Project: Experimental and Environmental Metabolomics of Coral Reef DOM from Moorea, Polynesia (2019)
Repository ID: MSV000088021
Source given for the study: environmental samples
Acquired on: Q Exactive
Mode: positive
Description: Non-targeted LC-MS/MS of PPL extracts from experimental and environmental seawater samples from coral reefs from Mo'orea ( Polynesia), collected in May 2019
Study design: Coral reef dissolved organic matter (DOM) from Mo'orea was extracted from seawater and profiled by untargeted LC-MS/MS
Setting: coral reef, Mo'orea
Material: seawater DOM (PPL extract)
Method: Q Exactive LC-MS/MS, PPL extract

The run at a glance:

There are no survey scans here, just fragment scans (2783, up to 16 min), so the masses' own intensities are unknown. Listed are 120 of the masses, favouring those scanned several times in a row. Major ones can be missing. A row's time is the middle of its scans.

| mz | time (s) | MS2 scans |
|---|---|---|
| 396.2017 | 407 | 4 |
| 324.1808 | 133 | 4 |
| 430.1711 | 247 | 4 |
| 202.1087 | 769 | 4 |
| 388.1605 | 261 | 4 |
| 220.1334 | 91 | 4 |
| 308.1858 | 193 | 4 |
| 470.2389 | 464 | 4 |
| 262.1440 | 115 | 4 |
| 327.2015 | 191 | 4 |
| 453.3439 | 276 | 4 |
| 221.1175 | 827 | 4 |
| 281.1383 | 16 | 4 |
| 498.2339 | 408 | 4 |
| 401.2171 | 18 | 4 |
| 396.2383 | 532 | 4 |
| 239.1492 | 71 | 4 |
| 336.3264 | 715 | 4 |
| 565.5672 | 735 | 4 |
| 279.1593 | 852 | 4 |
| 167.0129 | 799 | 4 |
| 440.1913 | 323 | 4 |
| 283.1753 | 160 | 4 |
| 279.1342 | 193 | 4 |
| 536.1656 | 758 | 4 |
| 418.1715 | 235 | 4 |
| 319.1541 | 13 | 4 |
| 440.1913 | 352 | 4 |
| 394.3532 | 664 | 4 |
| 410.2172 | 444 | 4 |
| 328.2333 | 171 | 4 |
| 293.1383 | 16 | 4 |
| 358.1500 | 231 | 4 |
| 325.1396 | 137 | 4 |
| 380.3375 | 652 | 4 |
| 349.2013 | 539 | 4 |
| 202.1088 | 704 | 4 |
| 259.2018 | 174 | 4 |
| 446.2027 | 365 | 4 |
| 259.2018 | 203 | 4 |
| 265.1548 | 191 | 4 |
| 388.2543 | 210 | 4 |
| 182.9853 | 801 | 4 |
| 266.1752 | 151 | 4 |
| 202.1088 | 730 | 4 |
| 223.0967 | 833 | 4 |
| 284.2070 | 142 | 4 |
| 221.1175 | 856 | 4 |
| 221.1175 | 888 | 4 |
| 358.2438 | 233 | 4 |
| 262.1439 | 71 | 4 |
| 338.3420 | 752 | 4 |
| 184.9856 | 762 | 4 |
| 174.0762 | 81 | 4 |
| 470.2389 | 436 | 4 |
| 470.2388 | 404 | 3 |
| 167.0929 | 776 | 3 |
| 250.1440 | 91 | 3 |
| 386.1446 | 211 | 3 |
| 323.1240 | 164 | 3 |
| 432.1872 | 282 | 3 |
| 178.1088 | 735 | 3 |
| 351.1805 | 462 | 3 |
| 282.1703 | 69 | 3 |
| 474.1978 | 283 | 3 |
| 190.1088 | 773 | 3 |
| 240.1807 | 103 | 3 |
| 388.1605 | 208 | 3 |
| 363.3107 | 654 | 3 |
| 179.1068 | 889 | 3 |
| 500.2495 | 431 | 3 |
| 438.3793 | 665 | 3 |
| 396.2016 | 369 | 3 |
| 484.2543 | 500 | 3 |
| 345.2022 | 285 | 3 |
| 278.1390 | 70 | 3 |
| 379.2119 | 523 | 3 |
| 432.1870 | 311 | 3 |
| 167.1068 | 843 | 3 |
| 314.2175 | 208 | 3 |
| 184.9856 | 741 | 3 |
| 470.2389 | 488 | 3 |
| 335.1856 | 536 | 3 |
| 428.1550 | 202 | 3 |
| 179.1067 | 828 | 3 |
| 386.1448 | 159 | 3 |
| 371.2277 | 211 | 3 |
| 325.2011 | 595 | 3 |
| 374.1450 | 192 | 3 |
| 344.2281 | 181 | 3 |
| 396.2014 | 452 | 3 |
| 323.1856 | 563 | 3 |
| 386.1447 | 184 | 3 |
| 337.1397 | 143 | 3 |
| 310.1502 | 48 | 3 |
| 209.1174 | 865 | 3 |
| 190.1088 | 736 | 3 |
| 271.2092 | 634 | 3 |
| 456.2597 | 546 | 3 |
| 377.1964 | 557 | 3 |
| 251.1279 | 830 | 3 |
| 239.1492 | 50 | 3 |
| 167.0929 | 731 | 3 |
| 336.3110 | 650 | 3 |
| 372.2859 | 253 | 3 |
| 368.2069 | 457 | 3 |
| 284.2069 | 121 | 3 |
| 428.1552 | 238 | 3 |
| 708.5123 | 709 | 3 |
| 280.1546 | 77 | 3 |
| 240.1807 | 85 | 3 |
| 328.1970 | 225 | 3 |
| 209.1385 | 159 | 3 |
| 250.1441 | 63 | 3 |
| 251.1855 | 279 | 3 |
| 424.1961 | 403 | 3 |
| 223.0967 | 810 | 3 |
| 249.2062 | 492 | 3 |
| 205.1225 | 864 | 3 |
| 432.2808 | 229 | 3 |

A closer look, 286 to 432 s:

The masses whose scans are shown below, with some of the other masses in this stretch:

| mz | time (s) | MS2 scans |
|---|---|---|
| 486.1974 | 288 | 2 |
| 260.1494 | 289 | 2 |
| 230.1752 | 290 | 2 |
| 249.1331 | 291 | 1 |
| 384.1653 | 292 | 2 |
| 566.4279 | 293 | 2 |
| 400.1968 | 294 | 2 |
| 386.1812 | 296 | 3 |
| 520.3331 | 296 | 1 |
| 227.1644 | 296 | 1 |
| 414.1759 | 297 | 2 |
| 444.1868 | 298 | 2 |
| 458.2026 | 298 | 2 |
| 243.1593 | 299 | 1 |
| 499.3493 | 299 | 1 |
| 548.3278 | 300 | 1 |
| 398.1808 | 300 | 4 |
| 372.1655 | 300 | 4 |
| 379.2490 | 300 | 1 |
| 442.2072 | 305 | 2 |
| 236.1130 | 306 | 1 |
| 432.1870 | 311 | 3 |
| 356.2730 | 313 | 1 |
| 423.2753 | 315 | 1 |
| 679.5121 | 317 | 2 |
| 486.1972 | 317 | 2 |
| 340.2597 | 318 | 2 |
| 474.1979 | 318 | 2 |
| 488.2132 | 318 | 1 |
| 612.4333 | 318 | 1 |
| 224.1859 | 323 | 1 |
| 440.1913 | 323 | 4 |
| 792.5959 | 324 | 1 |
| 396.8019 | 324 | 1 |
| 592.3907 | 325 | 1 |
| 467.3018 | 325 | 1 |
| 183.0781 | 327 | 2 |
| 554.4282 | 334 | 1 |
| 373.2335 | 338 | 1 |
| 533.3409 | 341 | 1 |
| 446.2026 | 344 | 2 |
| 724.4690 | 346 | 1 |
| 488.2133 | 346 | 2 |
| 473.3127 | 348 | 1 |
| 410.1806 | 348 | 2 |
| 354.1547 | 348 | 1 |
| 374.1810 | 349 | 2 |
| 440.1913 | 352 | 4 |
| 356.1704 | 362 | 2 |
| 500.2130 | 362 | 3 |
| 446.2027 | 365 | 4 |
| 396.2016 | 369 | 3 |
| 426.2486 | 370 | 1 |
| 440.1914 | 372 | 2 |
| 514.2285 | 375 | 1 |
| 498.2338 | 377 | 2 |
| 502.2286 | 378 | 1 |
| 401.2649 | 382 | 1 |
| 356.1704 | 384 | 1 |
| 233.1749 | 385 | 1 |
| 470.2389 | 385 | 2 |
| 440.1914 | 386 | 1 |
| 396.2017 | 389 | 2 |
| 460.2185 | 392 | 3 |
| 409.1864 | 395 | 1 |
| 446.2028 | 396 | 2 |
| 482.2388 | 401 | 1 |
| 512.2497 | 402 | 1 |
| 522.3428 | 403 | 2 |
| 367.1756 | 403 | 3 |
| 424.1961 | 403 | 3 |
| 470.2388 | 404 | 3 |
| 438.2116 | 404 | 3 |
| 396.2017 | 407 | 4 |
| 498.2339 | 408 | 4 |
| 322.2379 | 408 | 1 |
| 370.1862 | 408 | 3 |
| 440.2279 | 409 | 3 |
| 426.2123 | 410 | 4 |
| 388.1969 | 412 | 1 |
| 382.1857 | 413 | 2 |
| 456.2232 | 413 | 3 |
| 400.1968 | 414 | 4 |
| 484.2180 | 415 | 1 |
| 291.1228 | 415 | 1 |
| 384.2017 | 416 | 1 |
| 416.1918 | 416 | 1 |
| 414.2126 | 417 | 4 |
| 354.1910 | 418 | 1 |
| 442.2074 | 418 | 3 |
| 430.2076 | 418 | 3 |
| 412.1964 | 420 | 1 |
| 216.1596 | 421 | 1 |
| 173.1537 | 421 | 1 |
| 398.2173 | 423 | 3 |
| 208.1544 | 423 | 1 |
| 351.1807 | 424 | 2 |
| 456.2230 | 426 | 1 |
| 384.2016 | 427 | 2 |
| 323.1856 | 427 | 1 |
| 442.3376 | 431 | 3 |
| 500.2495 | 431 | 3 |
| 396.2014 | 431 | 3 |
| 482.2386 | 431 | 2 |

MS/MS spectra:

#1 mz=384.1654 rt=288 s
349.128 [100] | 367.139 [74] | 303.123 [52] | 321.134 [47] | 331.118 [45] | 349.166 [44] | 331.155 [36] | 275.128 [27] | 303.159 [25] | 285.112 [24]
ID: Ion formula C18H26NO8+; adduct and structure open. (p = 1.00).
Assigned peaks:
367.139: C18H23O8+ (loss of NH3)
349.128: C18H21O7+ (loss of H2O + NH3)
331.118: C18H19O6+ (loss of 2 H2O + NH3)
321.134: C17H21O6+ (loss of CH5NO2)
303.123: C17H19O5+
285.112: C17H17O4+
275.128: C16H19O4+

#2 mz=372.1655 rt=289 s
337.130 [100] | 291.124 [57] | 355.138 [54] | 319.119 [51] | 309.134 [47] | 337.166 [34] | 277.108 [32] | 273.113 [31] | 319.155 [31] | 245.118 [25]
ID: C17H26NO8+; most likely C17H22O8 as [M+NH4]+. No structure assigned. (p = 0.96).
Assigned peaks:
355.138: C17H23O8+ (loss of NH3)
337.130: C17H21O7+ (loss of H2O + NH3)
319.119: C17H19O6+ (loss of 2 H2O + NH3)
309.134: C16H21O6+ (loss of CH5NO2)
291.124: C16H19O5+
277.108: C15H17O5+
273.113: C16H17O4+
245.118: C15H17O3+

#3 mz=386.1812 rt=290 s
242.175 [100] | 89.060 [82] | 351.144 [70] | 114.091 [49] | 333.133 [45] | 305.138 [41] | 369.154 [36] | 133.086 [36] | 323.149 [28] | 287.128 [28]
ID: Ion formula C18H28NO8+; adduct and structure open. (p = 1.00).
Assigned peaks:
369.154: C18H25O8+ (loss of NH3)
351.144: C18H23O7+ (loss of H2O + NH3)
333.133: C18H21O6+ (loss of 2 H2O + NH3)
323.149: C17H23O6+ (loss of CH5NO2)
305.138: C17H21O5+
287.128: C17H19O4+
242.175: C13H24NO3+
133.086: C6H13O3+
89.060: C4H9O2+

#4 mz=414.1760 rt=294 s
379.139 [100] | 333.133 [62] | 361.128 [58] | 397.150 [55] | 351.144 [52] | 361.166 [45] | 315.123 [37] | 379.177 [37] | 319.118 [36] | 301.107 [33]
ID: C19H28NO9+; most likely C19H24O9 as [M+NH4]+. No structure assigned. (p = 0.97).
Assigned peaks:
397.150: C19H25O9+ (loss of NH3)
379.139: C19H23O8+ (loss of H2O + NH3)
361.128: C19H21O7+ (loss of 2 H2O + NH3)
351.144: C18H23O7+ (loss of CH5NO2)
333.133: C18H21O6+
319.118: C17H19O6+
315.123: C18H19O5+
301.107: C17H17O5+

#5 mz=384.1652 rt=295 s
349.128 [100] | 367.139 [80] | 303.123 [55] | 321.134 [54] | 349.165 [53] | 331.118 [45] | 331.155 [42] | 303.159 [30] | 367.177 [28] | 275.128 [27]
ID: Ion formula C18H26NO8+; adduct and structure open. (p = 1.00).
Assigned peaks:
367.139: C18H23O8+ (loss of NH3)
349.128: C18H21O7+ (loss of H2O + NH3)
331.118: C18H19O6+ (loss of 2 H2O + NH3)
321.134: C17H21O6+ (loss of CH5NO2)
303.123: C17H19O5+
275.128: C16H19O4+

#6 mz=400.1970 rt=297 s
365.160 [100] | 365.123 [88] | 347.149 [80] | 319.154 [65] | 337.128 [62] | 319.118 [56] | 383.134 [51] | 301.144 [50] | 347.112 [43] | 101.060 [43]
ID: C19H30NO8+; most likely C19H26O8 as [M+NH4]+. No structure assigned. (p = 0.95).
Assigned peaks:
365.160: C19H25O7+ (loss of H2O + NH3)
347.149: C19H23O6+ (loss of 2 H2O + NH3)
337.128: C17H21O7+
319.154: C18H23O5+
319.118: C17H19O6+
301.144: C18H21O4+
101.060: C5H9O2+

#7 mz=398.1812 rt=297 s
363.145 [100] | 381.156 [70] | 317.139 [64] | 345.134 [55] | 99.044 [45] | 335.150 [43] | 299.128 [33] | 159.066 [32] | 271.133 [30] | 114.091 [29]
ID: Ion formula C19H28NO8+; adduct and structure open. (p = 1.00).
Assigned peaks:
381.156: C19H25O8+ (loss of NH3)
363.145: C19H23O7+ (loss of H2O + NH3)
345.134: C19H21O6+ (loss of 2 H2O + NH3)
335.150: C18H23O6+ (loss of CH5NO2)
317.139: C18H21O5+
299.128: C18H19O4+
271.133: C17H19O3+
159.066: C7H11O4+
99.044: C5H7O2+

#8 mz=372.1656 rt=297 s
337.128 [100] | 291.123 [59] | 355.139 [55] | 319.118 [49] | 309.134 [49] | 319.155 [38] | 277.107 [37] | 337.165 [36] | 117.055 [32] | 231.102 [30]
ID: C17H26NO8+; most likely C17H22O8 as [M+NH4]+. No structure assigned. (p = 0.96).
Assigned peaks:
355.139: C17H23O8+ (loss of NH3)
337.128: C17H21O7+ (loss of H2O + NH3)
319.118: C17H19O6+ (loss of 2 H2O + NH3)
309.134: C16H21O6+ (loss of CH5NO2)
291.123: C16H19O5+
277.107: C15H17O5+
231.102: C14H15O3+
117.055: C5H9O3+

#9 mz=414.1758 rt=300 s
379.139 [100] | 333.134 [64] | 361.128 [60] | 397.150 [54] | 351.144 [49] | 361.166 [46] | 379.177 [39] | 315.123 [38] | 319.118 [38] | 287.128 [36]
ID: C19H28NO9+; most likely C19H24O9 as [M+NH4]+. No structure assigned. (p = 0.96).
Assigned peaks:
397.150: C19H25O9+ (loss of NH3)
379.139: C19H23O8+ (loss of H2O + NH3)
361.128: C19H21O7+ (loss of 2 H2O + NH3)
351.144: C18H23O7+ (loss of CH5NO2)
333.134: C18H21O6+
319.118: C17H19O6+
315.123: C18H19O5+
287.128: C17H19O4+

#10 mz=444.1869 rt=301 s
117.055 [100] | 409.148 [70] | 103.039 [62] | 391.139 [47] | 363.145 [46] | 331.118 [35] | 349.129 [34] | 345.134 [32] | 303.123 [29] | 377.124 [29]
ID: C20H30NO10+; most likely C20H26O10 as [M+NH4]+. No structure assigned. (p = 0.98).
Assigned peaks:
391.139: C20H23O8+ (loss of 2 H2O + NH3)
377.124: C19H21O8+
363.145: C19H23O7+
349.129: C18H21O7+
345.134: C19H21O6+
331.118: C18H19O6+
303.123: C17H19O5+
117.055: C5H9O3+
103.039: C4H7O3+

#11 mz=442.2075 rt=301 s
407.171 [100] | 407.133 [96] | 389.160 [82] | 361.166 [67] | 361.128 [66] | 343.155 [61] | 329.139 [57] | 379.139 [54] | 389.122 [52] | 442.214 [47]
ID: C21H32NO9+; most likely C21H28O9 as [M+NH4]+. No structure assigned. (p = 0.91).
Assigned peaks:
407.171: C21H27O8+ (loss of H2O + NH3)
389.160: C21H25O7+ (loss of 2 H2O + NH3)
379.139: C19H23O8+
361.166: C20H25O6+
361.128: C19H21O7+
343.155: C20H23O5+
329.139: C19H21O5+

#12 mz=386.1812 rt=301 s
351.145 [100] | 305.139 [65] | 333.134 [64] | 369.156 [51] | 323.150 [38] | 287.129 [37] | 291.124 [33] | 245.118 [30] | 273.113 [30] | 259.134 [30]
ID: C18H28NO8+; most likely C18H24O8 as [M+NH4]+. No structure assigned. (p = 0.98).
Assigned peaks:
369.156: C18H25O8+ (loss of NH3)
351.145: C18H23O7+ (loss of H2O + NH3)
333.134: C18H21O6+ (loss of 2 H2O + NH3)
323.150: C17H23O6+ (loss of CH5NO2)
305.139: C17H21O5+
291.124: C16H19O5+
287.129: C17H19O4+
273.113: C16H17O4+
259.134: C16H19O3+
245.118: C15H17O3+

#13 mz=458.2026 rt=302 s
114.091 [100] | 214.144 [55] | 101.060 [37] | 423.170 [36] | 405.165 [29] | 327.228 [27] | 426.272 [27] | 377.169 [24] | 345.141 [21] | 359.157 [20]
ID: Ion formula C21H32NO10+; adduct and structure open. This ion alone may not settle the call. (p = 0.95).
Assigned peaks:
377.169: C16H27NO9+•
359.157: C16H25NO8+•
214.144: C11H20NO3+
114.091: C6H12NO+
101.060: C5H9O2+

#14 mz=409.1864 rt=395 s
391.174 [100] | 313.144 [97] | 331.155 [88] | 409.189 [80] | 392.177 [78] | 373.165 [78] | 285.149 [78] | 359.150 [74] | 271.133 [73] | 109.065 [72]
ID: Likely calcium adduct ion: CaC17H36NO5Cl+. (p = 0.63)

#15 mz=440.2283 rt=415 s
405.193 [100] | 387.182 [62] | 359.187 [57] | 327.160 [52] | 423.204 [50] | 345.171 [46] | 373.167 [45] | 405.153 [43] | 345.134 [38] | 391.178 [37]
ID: C22H34NO8+; most likely C22H30O8 as [M+NH4]+. No structure assigned. (p = 0.97).
Assigned peaks:
405.193: C22H29O7+ (loss of H2O + NH3)
387.182: C22H27O6+ (loss of 2 H2O + NH3)
345.171: C20H25O5+
345.134: C19H21O6+
327.160: C20H23O4+

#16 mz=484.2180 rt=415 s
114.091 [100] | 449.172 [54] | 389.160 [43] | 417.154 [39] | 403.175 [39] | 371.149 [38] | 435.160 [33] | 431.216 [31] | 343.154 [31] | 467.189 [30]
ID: Ion formula C23H34NO10+; adduct and structure open. (p = 1.00).
Assigned peaks:
431.216: C20H33NO9+•
417.154: C22H25O8+
403.175: C22H27O7+
389.160: C21H25O7+
371.149: C21H23O6+
343.154: C20H23O5+

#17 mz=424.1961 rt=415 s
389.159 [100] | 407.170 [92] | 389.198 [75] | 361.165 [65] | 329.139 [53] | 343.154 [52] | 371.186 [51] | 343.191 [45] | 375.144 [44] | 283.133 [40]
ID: Ion formula C21H30NO8+; adduct and structure open. (p = 1.00).
Assigned peaks:
407.170: C21H27O8+ (loss of NH3)
389.159: C21H25O7+ (loss of H2O + NH3)
375.144: C20H23O7+
361.165: C20H25O6+ (loss of CH5NO2)
343.154: C20H23O5+
329.139: C19H21O5+
283.133: C18H19O3+

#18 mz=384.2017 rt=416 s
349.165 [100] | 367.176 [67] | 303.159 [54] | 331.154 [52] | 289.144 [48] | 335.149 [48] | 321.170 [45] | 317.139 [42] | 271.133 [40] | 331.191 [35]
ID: Ion formula C19H30NO7+; adduct and structure open. (p = 1.00).
Assigned peaks:
367.176: C19H27O7+ (loss of NH3)
349.165: C19H25O6+ (loss of H2O + NH3)
335.149: C18H23O6+
331.154: C19H23O5+ (loss of 2 H2O + NH3)
321.170: C18H25O5+ (loss of CH5NO2)
317.139: C18H21O5+
303.159: C18H23O4+
289.144: C17H21O4+
271.133: C17H19O3+

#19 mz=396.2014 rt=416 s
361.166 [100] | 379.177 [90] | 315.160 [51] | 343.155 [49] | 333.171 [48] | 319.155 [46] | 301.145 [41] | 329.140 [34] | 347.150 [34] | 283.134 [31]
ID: C20H30NO7+; most likely C20H26O7 as [M+NH4]+. No structure assigned. (p = 0.97).
Assigned peaks:
379.177: C20H27O7+ (loss of NH3)
361.166: C20H25O6+ (loss of H2O + NH3)
347.150: C19H23O6+
343.155: C20H23O5+ (loss of 2 H2O + NH3)
333.171: C19H25O5+ (loss of CH5NO2)
329.140: C19H21O5+
319.155: C18H23O5+ (loss of C2H7NO2)
315.160: C19H23O4+
301.145: C18H21O4+
283.134: C18H19O3+

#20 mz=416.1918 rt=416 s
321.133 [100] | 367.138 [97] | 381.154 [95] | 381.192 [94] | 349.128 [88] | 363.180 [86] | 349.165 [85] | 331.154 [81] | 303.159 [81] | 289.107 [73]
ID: C19H30NO9+; most likely C19H26O9 as [M+NH4]+. No structure assigned. (p = 0.92).
Assigned peaks:
367.138: C18H23O8+
349.128: C18H21O7+
321.133: C17H21O6+
303.159: C18H23O4+
289.107: C16H17O5+

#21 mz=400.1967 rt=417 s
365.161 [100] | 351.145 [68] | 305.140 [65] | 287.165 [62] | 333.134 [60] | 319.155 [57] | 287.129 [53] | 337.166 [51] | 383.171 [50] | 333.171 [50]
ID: C19H30NO8+; most likely C19H26O8 as [M+NH4]+. No structure assigned. (p = 0.95).
Assigned peaks:
383.171: C19H27O8+ (loss of NH3)
365.161: C19H25O7+ (loss of H2O + NH3)
351.145: C18H23O7+
337.166: C18H25O6+ (loss of CH5NO2)
333.134: C18H21O6+
319.155: C18H23O5+
305.140: C17H21O5+
287.165: C18H23O3+
287.129: C17H19O4+

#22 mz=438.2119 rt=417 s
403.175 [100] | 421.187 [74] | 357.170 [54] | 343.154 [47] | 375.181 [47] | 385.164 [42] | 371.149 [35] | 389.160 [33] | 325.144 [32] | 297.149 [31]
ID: C22H32NO8+; most likely C22H28O8 as [M+NH4]+. No structure assigned. (p = 0.97).
Assigned peaks:
421.187: C22H29O8+ (loss of NH3)
403.175: C22H27O7+ (loss of H2O + NH3)
389.160: C21H25O7+
385.164: C22H25O6+ (loss of 2 H2O + NH3)
375.181: C21H27O6+ (loss of CH5NO2)
371.149: C21H23O6+
357.170: C21H25O5+
343.154: C20H23O5+
325.144: C20H21O4+
297.149: C19H21O3+

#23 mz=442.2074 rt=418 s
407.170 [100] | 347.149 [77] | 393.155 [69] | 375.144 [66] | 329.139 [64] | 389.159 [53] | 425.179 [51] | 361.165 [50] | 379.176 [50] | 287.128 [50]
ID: C21H32NO9+; most likely C21H28O9 as [M+NH4]+. No structure assigned. (p = 0.95).
Assigned peaks:
407.170: C21H27O8+ (loss of H2O + NH3)
393.155: C20H25O8+
389.159: C21H25O7+ (loss of 2 H2O + NH3)
379.176: C20H27O7+ (loss of CH5NO2)
375.144: C20H23O7+
361.165: C20H25O6+
347.149: C19H23O6+
329.139: C19H21O5+

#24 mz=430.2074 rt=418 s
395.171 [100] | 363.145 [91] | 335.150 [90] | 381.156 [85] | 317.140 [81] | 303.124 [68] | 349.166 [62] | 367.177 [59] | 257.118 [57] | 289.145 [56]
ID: C20H32NO9+; most likely C20H28O9 as [M+NH4]+. No structure assigned. (p = 0.98).
Assigned peaks:
395.171: C20H27O8+ (loss of H2O + NH3)
381.156: C19H25O8+
367.177: C19H27O7+ (loss of CH5NO2)
363.145: C19H23O7+
349.166: C19H25O6+
335.150: C18H23O6+
317.140: C18H21O5+
303.124: C17H19O5+
289.145: C17H21O4+

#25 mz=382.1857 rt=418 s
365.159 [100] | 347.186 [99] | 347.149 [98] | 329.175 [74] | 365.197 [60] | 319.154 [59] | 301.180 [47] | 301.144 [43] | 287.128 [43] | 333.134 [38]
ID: Ion formula C19H28NO7+; adduct and structure open. (p = 0.97).
Assigned peaks:
365.159: C19H25O7+ (loss of NH3)
347.149: C19H23O6+ (loss of H2O + NH3)
333.134: C18H21O6+
319.154: C18H23O5+ (loss of CH5NO2)
301.144: C18H21O4+
287.128: C17H19O4+

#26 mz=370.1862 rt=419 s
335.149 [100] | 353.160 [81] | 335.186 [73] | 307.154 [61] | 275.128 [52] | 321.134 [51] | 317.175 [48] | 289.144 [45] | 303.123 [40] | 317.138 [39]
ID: Ion formula C18H28NO7+; adduct and structure open. (p = 1.00).
Assigned peaks:
353.160: C18H25O7+ (loss of NH3)
335.149: C18H23O6+ (loss of H2O + NH3)
321.134: C17H21O6+
317.138: C18H21O5+ (loss of 2 H2O + NH3)
307.154: C17H23O5+ (loss of CH5NO2)
303.123: C17H19O5+
289.144: C17H21O4+
275.128: C16H19O4+

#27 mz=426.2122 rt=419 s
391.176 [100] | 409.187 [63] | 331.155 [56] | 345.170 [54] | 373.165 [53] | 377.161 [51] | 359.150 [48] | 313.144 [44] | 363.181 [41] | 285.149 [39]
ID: C21H32NO8+; most likely C21H28O8 as [M+NH4]+. No structure assigned. (p = 0.97).
Assigned peaks:
409.187: C21H29O8+ (loss of NH3)
391.176: C21H27O7+ (loss of H2O + NH3)
377.161: C20H25O7+
373.165: C21H25O6+ (loss of 2 H2O + NH3)
363.181: C20H27O6+ (loss of CH5NO2)
359.150: C20H23O6+
345.170: C20H25O5+
331.155: C19H23O5+
313.144: C19H21O4+
285.149: C18H21O3+

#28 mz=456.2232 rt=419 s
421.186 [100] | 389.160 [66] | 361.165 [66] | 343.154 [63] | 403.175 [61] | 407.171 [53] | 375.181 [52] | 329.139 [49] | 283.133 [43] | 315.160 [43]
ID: Ion formula C22H34NO9+; adduct and structure open. (p = 1.00).
Assigned peaks:
421.186: C22H29O8+ (loss of H2O + NH3)
407.171: C21H27O8+
403.175: C22H27O7+ (loss of 2 H2O + NH3)
389.160: C21H25O7+
375.181: C21H27O6+
361.165: C20H25O6+
343.154: C20H23O5+
329.139: C19H21O5+
315.160: C19H23O4+

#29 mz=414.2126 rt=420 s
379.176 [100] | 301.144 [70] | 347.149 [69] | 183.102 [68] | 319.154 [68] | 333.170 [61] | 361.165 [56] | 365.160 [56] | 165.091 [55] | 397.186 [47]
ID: C20H32NO8+; most likely C20H28O8 as [M+NH4]+. No structure assigned. (p = 0.98).
Assigned peaks:
397.186: C20H29O8+ (loss of NH3)
379.176: C20H27O7+ (loss of H2O + NH3)
365.160: C19H25O7+
361.165: C20H25O6+ (loss of 2 H2O + NH3)
347.149: C19H23O6+
333.170: C19H25O5+
319.154: C18H23O5+
301.144: C18H21O4+
183.102: C10H15O3+
165.091: C10H13O2+

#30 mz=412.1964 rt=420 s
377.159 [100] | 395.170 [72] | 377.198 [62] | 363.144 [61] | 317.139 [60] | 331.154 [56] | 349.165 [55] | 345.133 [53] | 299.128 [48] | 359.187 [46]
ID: C20H30NO8+; most likely C20H26O8 as [M+NH4]+. No structure assigned. (p = 0.97).
Assigned peaks:
395.170: C20H27O8+ (loss of NH3)
377.159: C20H25O7+ (loss of H2O + NH3)
363.144: C19H23O7+
349.165: C19H25O6+ (loss of CH5NO2)
345.133: C19H21O6+
331.154: C19H23O5+
317.139: C18H21O5+
299.128: C18H19O4+

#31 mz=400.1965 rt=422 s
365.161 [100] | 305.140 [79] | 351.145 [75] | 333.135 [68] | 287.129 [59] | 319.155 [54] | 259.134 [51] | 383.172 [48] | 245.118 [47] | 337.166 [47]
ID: C19H30NO8+; most likely C19H26O8 as [M+NH4]+. No structure assigned. (p = 0.97).
Assigned peaks:
383.172: C19H27O8+ (loss of NH3)
365.161: C19H25O7+ (loss of H2O + NH3)
351.145: C18H23O7+
337.166: C18H25O6+ (loss of CH5NO2)
333.135: C18H21O6+
319.155: C18H23O5+
305.140: C17H21O5+
287.129: C17H19O4+
259.134: C16H19O3+

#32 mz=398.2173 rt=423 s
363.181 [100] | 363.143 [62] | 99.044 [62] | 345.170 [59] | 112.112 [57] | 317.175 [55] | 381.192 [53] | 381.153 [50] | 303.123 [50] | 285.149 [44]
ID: Ion formula C20H32NO7+; adduct and structure open. (p = 1.00).
Assigned peaks:
381.192: C20H29O7+ (loss of NH3)
363.181: C20H27O6+ (loss of H2O + NH3)
345.170: C20H25O5+ (loss of 2 H2O + NH3)
317.175: C19H25O4+
303.123: C17H19O5+
285.149: C18H21O3+
99.044: C5H7O2+

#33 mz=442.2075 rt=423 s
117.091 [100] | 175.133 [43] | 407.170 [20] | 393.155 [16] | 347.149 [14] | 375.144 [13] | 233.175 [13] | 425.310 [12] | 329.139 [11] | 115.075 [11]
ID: C21H32NO9+; most likely C21H28O9 as [M+NH4]+. No structure assigned. (p = 0.96).
Assigned peaks:
407.170: C21H27O8+ (loss of H2O + NH3)
393.155: C20H25O8+
375.144: C20H23O7+
347.149: C19H23O6+
329.139: C19H21O5+
233.175: C12H25O4+
175.133: C9H19O3+
117.091: C6H13O2+
115.075: C6H11O2+

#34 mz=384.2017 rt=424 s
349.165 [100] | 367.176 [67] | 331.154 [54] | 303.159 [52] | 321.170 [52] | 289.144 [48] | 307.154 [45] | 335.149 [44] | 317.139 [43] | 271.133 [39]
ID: C19H30NO7+; most likely C19H26O7 as [M+NH4]+. No structure assigned. (p = 0.98).
Assigned peaks:
367.176: C19H27O7+ (loss of NH3)
349.165: C19H25O6+ (loss of H2O + NH3)
335.149: C18H23O6+
331.154: C19H23O5+ (loss of 2 H2O + NH3)
321.170: C18H25O5+ (loss of CH5NO2)
317.139: C18H21O5+
307.154: C17H23O5+ (loss of C2H7NO2)
303.159: C18H23O4+
289.144: C17H21O4+
271.133: C17H19O3+

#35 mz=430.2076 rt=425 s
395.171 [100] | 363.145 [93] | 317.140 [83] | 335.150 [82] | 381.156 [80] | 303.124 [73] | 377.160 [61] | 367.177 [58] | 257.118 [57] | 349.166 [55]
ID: C20H32NO9+; most likely C20H28O9 as [M+NH4]+. No structure assigned. (p = 0.95).
Assigned peaks:
395.171: C20H27O8+ (loss of H2O + NH3)
381.156: C19H25O8+
377.160: C20H25O7+ (loss of 2 H2O + NH3)
367.177: C19H27O7+ (loss of CH5NO2)
363.145: C19H23O7+
349.166: C19H25O6+
335.150: C18H23O6+
317.140: C18H21O5+
303.124: C17H19O5+

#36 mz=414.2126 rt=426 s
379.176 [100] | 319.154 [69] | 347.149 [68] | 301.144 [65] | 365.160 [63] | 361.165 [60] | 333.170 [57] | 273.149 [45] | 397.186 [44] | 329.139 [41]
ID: C20H32NO8+; most likely C20H28O8 as [M+NH4]+. No structure assigned. (p = 0.97).
Assigned peaks:
397.186: C20H29O8+ (loss of NH3)
379.176: C20H27O7+ (loss of H2O + NH3)
365.160: C19H25O7+
361.165: C20H25O6+ (loss of 2 H2O + NH3)
347.149: C19H23O6+
333.170: C19H25O5+
329.139: C19H21O5+
319.154: C18H23O5+
301.144: C18H21O4+
273.149: C17H21O3+

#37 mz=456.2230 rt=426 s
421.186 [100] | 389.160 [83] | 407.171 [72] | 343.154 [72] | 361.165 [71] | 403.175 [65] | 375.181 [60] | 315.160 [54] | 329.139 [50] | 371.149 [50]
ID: C22H34NO9+; most likely C22H30O9 as [M+NH4]+. No structure assigned. (p = 0.98).
Assigned peaks:
421.186: C22H29O8+ (loss of H2O + NH3)
407.171: C21H27O8+
403.175: C22H27O7+ (loss of 2 H2O + NH3)
389.160: C21H25O7+
375.181: C21H27O6+
371.149: C21H23O6+
361.165: C20H25O6+
343.154: C20H23O5+
329.139: C19H21O5+
315.160: C19H23O4+

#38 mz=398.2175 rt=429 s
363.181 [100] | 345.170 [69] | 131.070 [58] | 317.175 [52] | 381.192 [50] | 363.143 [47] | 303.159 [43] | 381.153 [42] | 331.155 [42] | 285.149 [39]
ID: C20H32NO7+; most likely C20H28O7 as [M+NH4]+. No structure assigned. (p = 0.98).
Assigned peaks:
381.192: C20H29O7+ (loss of NH3)
363.181: C20H27O6+ (loss of H2O + NH3)
345.170: C20H25O5+ (loss of 2 H2O + NH3)
331.155: C19H23O5+
317.175: C19H25O4+
303.159: C18H23O4+
285.149: C18H21O3+
131.070: C6H11O3+

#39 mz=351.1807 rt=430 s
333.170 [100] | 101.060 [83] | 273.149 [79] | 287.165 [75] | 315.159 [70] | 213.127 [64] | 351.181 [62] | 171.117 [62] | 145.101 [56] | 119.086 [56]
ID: Ion formula C19H27O6+; adduct and structure open. (p = 1.00).
Assigned peaks:
351.181: C19H27O6+ (precursor)
333.170: C19H25O5+ (loss of H2O)
315.159: C19H23O4+ (loss of 2 H2O)
287.165: C18H23O3+ (loss of CH2O2 + H2O)
273.149: C17H21O3+ (loss of C2H6O3)
213.127: C15H17O+
171.117: C13H15+
145.101: C11H13+
119.086: C9H11+
101.060: C5H9O2+

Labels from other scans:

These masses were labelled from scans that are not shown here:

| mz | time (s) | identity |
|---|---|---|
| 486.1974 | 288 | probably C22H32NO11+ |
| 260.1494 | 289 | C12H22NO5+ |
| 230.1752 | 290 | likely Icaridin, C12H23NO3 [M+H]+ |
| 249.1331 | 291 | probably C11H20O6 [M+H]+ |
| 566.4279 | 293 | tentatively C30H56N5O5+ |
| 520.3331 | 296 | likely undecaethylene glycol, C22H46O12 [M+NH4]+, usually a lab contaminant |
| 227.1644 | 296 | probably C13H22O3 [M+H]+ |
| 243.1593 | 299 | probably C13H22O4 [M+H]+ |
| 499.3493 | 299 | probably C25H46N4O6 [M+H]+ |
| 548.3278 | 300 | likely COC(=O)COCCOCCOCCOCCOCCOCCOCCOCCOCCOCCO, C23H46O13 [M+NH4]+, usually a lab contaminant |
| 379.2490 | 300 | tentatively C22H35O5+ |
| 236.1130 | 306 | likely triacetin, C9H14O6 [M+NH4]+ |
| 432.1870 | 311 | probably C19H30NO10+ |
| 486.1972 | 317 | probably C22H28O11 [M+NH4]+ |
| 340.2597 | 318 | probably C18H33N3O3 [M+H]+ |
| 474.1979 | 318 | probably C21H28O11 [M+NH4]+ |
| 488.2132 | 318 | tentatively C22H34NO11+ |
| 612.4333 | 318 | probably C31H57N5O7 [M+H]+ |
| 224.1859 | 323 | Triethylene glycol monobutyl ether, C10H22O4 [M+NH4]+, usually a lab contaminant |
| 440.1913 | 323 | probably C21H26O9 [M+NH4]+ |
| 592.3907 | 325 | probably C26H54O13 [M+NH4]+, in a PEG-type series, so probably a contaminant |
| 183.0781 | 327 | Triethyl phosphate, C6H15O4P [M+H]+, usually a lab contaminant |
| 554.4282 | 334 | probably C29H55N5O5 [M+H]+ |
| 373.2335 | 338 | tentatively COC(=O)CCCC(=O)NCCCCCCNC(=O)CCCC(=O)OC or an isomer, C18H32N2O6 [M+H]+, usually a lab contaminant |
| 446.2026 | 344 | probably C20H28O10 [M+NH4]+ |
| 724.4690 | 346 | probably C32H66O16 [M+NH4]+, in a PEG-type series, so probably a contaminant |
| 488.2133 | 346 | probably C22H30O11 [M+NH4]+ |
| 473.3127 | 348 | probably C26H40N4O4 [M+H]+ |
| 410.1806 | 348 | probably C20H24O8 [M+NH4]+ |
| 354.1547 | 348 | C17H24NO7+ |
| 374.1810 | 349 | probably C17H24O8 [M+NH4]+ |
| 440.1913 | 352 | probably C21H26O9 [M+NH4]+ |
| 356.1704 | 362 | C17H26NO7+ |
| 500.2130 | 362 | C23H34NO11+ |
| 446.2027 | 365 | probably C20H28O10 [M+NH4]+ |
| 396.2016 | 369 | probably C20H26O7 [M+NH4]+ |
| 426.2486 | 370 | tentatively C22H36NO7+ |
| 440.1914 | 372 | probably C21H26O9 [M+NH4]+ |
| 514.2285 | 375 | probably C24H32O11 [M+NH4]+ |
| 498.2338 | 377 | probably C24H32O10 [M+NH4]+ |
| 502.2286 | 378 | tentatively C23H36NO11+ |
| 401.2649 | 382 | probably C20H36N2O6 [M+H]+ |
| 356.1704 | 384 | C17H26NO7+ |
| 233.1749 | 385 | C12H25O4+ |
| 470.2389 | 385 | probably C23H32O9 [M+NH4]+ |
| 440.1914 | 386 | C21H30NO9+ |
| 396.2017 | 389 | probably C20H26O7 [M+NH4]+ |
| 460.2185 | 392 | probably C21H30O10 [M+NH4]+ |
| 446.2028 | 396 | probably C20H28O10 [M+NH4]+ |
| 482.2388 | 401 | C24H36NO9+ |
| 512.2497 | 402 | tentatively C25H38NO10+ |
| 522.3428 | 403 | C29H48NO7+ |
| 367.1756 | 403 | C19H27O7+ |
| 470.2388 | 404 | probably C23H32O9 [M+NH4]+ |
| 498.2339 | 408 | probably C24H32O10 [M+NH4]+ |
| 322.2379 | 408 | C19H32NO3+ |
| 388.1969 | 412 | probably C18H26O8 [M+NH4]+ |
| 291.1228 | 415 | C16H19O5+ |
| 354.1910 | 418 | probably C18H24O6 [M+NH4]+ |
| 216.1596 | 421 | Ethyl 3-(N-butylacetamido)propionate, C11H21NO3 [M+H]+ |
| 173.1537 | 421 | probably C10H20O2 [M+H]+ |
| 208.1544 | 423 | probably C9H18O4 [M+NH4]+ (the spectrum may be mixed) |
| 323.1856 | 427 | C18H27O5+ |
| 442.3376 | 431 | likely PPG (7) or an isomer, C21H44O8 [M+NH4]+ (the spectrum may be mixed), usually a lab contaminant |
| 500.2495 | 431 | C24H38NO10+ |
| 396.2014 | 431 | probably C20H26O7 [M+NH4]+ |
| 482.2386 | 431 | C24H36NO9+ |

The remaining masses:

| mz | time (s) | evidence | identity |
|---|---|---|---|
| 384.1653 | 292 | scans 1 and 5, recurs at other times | C18H26NO8+ (perhaps background, or a peak's tail) |
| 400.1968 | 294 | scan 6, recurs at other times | probably C19H26O8 [M+NH4]+ (perhaps background, or a peak's tail) |
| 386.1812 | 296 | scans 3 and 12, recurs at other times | probably C18H24O8 [M+NH4]+ (perhaps background, or a peak's tail) |
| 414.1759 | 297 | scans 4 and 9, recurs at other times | probably C19H24O9 [M+NH4]+ (perhaps background, or a peak's tail) |
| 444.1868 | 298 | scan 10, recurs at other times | probably C20H26O10 [M+NH4]+ (perhaps background, or a peak's tail) |
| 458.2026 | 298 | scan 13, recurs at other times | probably C21H32NO10+ (perhaps background, or a peak's tail) |
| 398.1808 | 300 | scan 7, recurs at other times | C19H28NO8+ (perhaps background, or a peak's tail) |
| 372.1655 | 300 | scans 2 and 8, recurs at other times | probably C17H22O8 [M+NH4]+ (perhaps background, or a peak's tail) |
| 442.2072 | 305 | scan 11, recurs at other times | probably C21H28O9 [M+NH4]+ (perhaps background, or a peak's tail) |
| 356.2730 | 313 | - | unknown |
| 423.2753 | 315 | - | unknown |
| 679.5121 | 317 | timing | probably [2M+H]+ of the molecule that gives 340.2597 (C18H33N3O3) |
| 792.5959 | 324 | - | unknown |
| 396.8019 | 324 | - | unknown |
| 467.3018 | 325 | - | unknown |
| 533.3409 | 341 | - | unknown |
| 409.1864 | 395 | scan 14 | probably a calcium adduct ion |
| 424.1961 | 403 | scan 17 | C21H30NO8+ |
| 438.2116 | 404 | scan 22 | probably C22H28O8 [M+NH4]+ |
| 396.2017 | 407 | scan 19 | probably C20H26O7 [M+NH4]+ |
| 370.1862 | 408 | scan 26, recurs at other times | C18H28NO7+ (perhaps background, or a peak's tail) |
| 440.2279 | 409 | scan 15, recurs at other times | probably C22H30O8 [M+NH4]+ (perhaps background, or a peak's tail) |
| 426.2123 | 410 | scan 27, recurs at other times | probably C21H28O8 [M+NH4]+ (perhaps background, or a peak's tail) |
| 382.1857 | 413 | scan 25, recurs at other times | C19H28NO7+ (perhaps background, or a peak's tail) |
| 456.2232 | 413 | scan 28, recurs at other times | C22H34NO9+ (perhaps background, or a peak's tail) |
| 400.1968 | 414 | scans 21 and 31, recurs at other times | probably C19H26O8 [M+NH4]+ (perhaps background, or a peak's tail) |
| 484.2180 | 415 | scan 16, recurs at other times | C23H34NO10+ (perhaps background, or a peak's tail) |
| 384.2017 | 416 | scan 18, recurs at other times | C19H30NO7+ (perhaps background, or a peak's tail) |
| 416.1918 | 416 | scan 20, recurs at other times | probably C19H26O9 [M+NH4]+ (perhaps background, or a peak's tail) |
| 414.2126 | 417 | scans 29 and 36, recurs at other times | probably C20H28O8 [M+NH4]+ (perhaps background, or a peak's tail) |
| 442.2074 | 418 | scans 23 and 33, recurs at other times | probably C21H28O9 [M+NH4]+ (perhaps background, or a peak's tail) |
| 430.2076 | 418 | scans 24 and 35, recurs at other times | probably C20H28O9 [M+NH4]+ (perhaps background, or a peak's tail) |
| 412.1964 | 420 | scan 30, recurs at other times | probably C20H26O8 [M+NH4]+ (perhaps background, or a peak's tail) |
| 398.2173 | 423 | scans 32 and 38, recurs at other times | probably C20H28O7 [M+NH4]+ (perhaps background, or a peak's tail) |
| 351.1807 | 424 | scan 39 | C19H27O6+ |
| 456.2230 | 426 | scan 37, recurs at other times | probably C22H30O9 [M+NH4]+ (perhaps background, or a peak's tail) |
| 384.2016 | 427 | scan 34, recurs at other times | probably C19H26O7 [M+NH4]+ (perhaps background, or a peak's tail) |

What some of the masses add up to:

- At 318 s, 2 masses probably come from one molecule, C18H33N3O3: 340.2597 [M+H]+ and 679.5121 [2M+H]+.